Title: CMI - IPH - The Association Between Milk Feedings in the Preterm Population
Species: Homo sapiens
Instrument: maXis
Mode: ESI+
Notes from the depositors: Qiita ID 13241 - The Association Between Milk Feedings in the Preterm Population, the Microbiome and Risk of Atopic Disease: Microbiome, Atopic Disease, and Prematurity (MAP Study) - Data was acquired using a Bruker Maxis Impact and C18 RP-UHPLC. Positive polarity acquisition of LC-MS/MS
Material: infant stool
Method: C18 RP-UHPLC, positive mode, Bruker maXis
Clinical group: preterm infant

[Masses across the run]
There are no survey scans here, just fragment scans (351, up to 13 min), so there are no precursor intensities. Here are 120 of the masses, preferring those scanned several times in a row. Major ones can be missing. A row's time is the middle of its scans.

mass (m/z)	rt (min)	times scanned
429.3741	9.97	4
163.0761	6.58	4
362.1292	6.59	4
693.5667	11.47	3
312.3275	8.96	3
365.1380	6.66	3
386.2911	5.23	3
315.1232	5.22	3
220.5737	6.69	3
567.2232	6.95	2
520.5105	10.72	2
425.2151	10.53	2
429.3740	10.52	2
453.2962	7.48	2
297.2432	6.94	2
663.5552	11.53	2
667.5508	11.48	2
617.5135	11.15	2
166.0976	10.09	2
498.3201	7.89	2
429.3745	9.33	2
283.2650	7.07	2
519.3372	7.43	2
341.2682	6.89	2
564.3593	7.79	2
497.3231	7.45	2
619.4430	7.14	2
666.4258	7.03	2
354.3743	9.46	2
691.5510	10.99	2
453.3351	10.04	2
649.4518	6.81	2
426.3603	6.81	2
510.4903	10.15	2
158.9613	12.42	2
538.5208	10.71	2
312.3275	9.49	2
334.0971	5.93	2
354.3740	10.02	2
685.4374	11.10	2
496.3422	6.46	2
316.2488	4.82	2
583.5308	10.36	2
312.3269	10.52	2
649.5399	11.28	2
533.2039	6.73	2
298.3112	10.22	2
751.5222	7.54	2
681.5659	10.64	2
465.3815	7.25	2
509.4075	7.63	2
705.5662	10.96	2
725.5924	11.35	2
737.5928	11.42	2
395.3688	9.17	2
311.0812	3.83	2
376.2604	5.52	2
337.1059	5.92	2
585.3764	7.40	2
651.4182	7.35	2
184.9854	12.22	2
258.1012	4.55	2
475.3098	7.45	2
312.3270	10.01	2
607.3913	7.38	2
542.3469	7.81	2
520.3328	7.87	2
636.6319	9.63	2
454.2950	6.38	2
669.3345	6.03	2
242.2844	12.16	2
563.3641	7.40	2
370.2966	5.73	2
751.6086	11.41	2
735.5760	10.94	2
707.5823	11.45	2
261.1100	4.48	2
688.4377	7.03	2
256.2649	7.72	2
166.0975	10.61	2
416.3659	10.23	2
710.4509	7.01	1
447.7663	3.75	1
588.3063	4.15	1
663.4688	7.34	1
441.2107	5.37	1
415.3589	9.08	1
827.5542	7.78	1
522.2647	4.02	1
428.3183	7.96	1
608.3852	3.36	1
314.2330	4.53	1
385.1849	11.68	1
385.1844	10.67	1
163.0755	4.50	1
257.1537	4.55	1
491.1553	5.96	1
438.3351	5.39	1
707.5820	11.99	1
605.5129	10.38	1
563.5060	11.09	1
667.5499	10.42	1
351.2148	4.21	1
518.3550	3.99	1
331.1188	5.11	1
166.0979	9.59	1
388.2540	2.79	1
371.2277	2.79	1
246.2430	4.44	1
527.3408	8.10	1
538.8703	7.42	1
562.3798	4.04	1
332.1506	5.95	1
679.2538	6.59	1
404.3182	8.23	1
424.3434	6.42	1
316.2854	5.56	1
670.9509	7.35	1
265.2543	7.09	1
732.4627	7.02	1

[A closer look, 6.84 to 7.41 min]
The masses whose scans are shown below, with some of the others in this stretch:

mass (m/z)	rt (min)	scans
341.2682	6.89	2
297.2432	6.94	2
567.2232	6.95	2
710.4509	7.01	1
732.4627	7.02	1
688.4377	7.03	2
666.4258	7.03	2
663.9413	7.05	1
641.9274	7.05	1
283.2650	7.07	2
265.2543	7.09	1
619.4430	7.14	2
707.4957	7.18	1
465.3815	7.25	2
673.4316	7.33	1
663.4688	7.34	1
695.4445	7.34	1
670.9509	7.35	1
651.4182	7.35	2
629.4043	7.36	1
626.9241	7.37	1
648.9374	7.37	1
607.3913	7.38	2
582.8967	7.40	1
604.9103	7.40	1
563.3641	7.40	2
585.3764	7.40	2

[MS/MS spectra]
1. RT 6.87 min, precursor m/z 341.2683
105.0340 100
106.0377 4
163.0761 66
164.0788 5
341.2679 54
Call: Tentative formulas, best first: C20H37O4+ 0.21; C18H38NaO4+ 0.08.

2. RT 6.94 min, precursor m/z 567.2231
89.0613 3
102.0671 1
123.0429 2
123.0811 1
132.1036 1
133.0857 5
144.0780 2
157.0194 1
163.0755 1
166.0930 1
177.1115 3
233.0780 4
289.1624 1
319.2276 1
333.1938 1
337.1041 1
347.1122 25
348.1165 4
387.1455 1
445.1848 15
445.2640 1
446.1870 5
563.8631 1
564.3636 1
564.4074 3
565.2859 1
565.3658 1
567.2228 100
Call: C29H36NaO10+; most likely C29H36O10 as [M+Na]+. No structure assigned.
Fragment ions:
567.2228: C29H36NaO10+ precursor
337.1041: C18H18NaO5+
233.0780: C11H14NaO4+
177.1115: C8H17O4+
163.0755: C10H11O2+
133.0857: C6H13O3+
123.0811: C8H11O+

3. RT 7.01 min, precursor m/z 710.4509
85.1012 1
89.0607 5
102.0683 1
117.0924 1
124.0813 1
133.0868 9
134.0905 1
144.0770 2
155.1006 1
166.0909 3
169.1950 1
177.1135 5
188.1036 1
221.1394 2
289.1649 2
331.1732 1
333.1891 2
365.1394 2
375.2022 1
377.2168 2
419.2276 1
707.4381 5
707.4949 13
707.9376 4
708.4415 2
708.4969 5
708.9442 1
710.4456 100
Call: Fragments with one fitting formula: 169.1950 C12H25+, 117.0924 C6H13O2+, 89.0607 C4H9O2+, 85.1012 C6H13+. Often a marker: 89.0607 (polyethylene glycol unit); isomers are possible.

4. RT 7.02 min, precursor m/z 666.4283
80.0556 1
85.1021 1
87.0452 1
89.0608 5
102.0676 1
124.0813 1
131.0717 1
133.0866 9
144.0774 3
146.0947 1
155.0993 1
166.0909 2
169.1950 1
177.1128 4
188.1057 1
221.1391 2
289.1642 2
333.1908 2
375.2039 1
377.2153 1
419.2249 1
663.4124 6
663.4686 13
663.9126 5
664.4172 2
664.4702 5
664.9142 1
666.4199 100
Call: Fragments with one fitting formula: 89.0608 C4H9O2+, 87.0452 C4H7O2+. Often a marker: 89.0608 (polyethylene glycol unit); isomers are possible.

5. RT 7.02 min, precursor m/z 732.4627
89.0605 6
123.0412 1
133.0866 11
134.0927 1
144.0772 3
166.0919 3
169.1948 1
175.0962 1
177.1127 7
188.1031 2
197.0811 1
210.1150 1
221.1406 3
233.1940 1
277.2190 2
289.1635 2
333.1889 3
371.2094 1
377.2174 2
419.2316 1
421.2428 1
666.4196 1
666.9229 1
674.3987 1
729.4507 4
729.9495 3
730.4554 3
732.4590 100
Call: Fragments with one fitting formula: 169.1948 C12H25+, 89.0605 C4H9O2+. Often a marker: 89.0605 (polyethylene glycol unit); isomers are possible.

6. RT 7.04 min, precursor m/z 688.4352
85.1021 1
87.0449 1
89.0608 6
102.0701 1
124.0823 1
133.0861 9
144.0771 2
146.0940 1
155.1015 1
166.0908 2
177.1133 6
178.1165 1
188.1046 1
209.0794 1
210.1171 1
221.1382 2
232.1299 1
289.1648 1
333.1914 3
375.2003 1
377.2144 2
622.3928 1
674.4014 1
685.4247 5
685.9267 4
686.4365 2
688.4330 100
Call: Fragments with one fitting formula: 89.0608 C4H9O2+, 87.0449 C4H7O2+, 85.1021 C6H13+. Often a marker: 89.0608 (polyethylene glycol unit); isomers are possible.

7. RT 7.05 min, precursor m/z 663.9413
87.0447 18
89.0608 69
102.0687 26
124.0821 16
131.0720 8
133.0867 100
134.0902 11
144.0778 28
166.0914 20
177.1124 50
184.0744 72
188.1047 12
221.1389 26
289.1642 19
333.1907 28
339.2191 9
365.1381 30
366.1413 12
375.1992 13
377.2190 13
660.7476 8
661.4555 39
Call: Fragments with one fitting formula: 89.0608 C4H9O2+, 87.0447 C4H7O2+. Often a marker: 89.0608 (polyethylene glycol unit); isomers are possible.

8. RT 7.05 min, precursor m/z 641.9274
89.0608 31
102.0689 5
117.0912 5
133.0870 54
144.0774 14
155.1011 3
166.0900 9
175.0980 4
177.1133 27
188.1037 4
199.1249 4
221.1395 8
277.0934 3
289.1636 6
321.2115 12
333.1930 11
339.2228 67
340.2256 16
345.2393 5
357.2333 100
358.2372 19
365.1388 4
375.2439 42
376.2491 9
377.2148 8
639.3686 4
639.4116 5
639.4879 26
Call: Fragments with one fitting formula: 133.0870 C6H13O3+, 89.0608 C4H9O2+. Often a marker: 133.0870 (polyethylene glycol unit), 89.0608 (polyethylene glycol unit); isomers are possible.

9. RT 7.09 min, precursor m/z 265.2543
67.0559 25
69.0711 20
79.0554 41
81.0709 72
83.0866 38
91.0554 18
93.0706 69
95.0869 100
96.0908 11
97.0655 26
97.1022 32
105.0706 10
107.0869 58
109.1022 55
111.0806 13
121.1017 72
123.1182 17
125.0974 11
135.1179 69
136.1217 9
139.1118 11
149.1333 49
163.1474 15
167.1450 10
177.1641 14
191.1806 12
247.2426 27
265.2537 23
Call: The ion is C18H33O+.
Fragment ions:
265.2537: C18H33O+ precursor
247.2426: C18H31+ loss of H2O
191.1806: C14H23+ loss of C4H10O
177.1641: C13H21+ loss of C5H12O
163.1474: C12H19+
149.1333: C11H17+
139.1118: C9H15O+
135.1179: C10H15+
125.0974: C8H13O+
123.1182: C9H15+
121.1017: C9H13+
111.0806: C7H11O+
109.1022: C8H13+
107.0869: C8H11+
105.0706: C8H9+
97.1022: C7H13+
97.0655: C6H9O+
95.0869: C7H11+
93.0706: C7H9+
91.0554: C7H7+
83.0866: C6H11+
81.0709: C6H9+
79.0554: C6H7+
69.0711: C5H9+

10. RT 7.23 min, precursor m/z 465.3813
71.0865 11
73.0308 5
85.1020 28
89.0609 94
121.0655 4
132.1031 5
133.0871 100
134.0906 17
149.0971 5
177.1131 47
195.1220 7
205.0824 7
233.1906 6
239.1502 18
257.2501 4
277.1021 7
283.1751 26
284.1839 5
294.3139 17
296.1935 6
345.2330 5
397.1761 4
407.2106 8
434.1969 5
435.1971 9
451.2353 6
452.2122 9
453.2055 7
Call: C25H53O7+; most likely C25H52O7 as [M+H]+. No structure assigned. Class: Organooxygen compounds.
Fragment ions:
283.1751: C12H27O7+
257.2501: C16H33O2+
239.1502: C10H23O6+
233.1906: C16H25O+
195.1220: C8H19O5+
149.0971: C10H13O+
121.0655: C8H9O+
85.1020: C6H13+
71.0865: C5H11+
Possible structures for C25H52O7 [M+H]+ (probability):
CCCCCCCCCCCCCOCCOCCOCCOCCOCCOCCO, p=0.42
CC(C)CCCCCCCCCCOCCOCCOCCOCCOCCOCCO, p=0.05
other, p=0.53

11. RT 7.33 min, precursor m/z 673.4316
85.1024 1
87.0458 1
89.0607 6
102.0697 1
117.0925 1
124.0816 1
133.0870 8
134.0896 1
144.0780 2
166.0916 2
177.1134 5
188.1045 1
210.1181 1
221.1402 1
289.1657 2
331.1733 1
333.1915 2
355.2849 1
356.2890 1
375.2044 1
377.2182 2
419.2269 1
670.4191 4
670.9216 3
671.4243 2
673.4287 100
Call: Fragments with one fitting formula: 133.0870 C6H13O3+, 117.0925 C6H13O2+, 89.0607 C4H9O2+, 85.1024 C6H13+. Often a marker: 133.0870 (polyethylene glycol unit), 89.0607 (polyethylene glycol unit); isomers are possible.

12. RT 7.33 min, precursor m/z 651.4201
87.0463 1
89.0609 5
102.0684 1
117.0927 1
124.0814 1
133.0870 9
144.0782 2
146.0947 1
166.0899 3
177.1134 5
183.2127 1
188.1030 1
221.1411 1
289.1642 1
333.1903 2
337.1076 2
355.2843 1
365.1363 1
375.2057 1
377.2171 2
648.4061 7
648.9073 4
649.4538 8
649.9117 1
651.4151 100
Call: Fragments with one fitting formula: 133.0870 C6H13O3+, 89.0609 C4H9O2+. Often a marker: 133.0870 (polyethylene glycol unit), 89.0609 (polyethylene glycol unit); isomers are possible.

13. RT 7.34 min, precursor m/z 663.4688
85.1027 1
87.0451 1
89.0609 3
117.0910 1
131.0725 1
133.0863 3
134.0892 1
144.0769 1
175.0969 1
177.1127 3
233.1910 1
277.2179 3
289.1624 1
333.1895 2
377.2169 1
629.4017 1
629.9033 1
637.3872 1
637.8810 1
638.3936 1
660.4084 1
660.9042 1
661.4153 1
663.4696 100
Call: C33H68NaO11+; most likely C33H68O11 as [M+Na]+. No structure assigned.
Fragment ions:
663.4696: C33H68NaO11+ precursor
377.2169: C16H34NaO8+
289.1624: C12H26NaO6+
277.2179: C18H29O2+
233.1910: C16H25O+
177.1127: C8H17O4+
175.0969: C8H15O4+
133.0863: C6H13O3+
117.0910: C6H13O2+
89.0609: C4H9O2+
87.0451: C4H7O2+
85.1027: C6H13+
Possible structures for C33H68O11 [M+Na]+ (probability):
C13-Alcohol-10-ethoxylate, CCCCCCCCCCCCCOCCOCCOCCOCCOCCOCCOCCOCCOCCOCCO, p=0.39
other, p=0.61

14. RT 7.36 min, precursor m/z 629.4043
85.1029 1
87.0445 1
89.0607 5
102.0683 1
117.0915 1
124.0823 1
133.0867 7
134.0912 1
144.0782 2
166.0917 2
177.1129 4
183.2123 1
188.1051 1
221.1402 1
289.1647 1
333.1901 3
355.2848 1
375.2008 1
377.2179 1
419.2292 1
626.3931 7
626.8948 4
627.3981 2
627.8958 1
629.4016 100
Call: Fragments with one fitting formula: 89.0607 C4H9O2+, 87.0445 C4H7O2+. Often a marker: 89.0607 (polyethylene glycol unit); isomers are possible.

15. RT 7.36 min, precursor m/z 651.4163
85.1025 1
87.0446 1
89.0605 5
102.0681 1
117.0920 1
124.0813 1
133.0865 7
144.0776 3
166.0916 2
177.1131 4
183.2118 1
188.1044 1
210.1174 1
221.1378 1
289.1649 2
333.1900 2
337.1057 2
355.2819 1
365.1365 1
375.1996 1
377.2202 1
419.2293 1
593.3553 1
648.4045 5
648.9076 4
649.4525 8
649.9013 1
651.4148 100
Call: Fragments with one fitting formula: 117.0920 C6H13O2+, 89.0605 C4H9O2+, 87.0446 C4H7O2+, 85.1025 C6H13+. Often a marker: 89.0605 (polyethylene glycol unit); isomers are possible.

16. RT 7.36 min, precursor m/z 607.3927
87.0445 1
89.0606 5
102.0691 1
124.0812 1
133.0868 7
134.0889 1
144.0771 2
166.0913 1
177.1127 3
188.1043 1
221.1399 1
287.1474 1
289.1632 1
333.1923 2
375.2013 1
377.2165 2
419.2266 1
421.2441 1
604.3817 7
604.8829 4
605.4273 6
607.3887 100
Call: Fragments with one fitting formula: 89.0606 C4H9O2+, 87.0445 C4H7O2+. Often a marker: 89.0606 (polyethylene glycol unit); isomers are possible.

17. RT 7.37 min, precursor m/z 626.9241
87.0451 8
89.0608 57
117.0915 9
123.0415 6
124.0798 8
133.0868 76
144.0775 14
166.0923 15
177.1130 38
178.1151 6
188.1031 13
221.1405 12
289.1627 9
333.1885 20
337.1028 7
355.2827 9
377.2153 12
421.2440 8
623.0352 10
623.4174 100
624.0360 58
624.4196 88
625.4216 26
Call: Fragments with one fitting formula: 89.0608 C4H9O2+, 87.0451 C4H7O2+. Often a marker: 89.0608 (polyethylene glycol unit); isomers are possible.

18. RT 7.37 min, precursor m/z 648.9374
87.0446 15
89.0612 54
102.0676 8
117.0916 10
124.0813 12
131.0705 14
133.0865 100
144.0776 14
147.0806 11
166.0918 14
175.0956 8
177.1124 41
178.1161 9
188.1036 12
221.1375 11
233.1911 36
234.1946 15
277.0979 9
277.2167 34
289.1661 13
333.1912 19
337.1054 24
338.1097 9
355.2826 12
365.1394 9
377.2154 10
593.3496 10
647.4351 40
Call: Fragments with one fitting formula: 89.0612 C4H9O2+, 87.0446 C4H7O2+. Often a marker: 89.0612 (polyethylene glycol unit); isomers are possible.

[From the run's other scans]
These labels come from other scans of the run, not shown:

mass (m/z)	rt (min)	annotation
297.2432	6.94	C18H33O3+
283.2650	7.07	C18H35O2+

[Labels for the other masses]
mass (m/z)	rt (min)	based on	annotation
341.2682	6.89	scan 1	unassigned
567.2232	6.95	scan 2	probably C29H36O10 [M+Na]+
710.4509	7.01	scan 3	unassigned
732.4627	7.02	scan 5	unassigned
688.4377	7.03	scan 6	unassigned
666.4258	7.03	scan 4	unassigned
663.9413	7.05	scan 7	unassigned
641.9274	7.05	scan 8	unassigned
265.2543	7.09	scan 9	C18H33O+
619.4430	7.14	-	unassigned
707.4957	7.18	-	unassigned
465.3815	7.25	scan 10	probably C25H52O7 [M+H]+
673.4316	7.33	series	probably an ethoxylated polymer, one of a series 44.026 Da apart in neutral mass
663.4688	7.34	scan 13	probably C33H68O11 [M+Na]+
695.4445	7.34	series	probably an ethoxylated polymer, one of a series 44.026 Da apart in neutral mass
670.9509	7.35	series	probably an ethoxylated polymer, one of a series 44.026 Da apart in neutral mass
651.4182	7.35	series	probably an ethoxylated polymer, one of a series 44.026 Da apart in neutral mass
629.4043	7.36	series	probably an ethoxylated polymer, one of a series 44.026 Da apart in neutral mass
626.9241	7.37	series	probably an ethoxylated polymer, one of a series 44.026 Da apart in neutral mass
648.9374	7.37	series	probably an ethoxylated polymer, one of a series 44.026 Da apart in neutral mass
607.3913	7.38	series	probably an ethoxylated polymer, one of a series 44.026 Da apart in neutral mass
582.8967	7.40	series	probably an ethoxylated polymer, one of a series 44.026 Da apart in neutral mass
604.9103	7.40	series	probably an ethoxylated polymer, one of a series 44.026 Da apart in neutral mass
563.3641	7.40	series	probably an ethoxylated polymer, one of a series 44.026 Da apart in neutral mass
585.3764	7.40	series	probably an ethoxylated polymer, one of a series 44.026 Da apart in neutral mass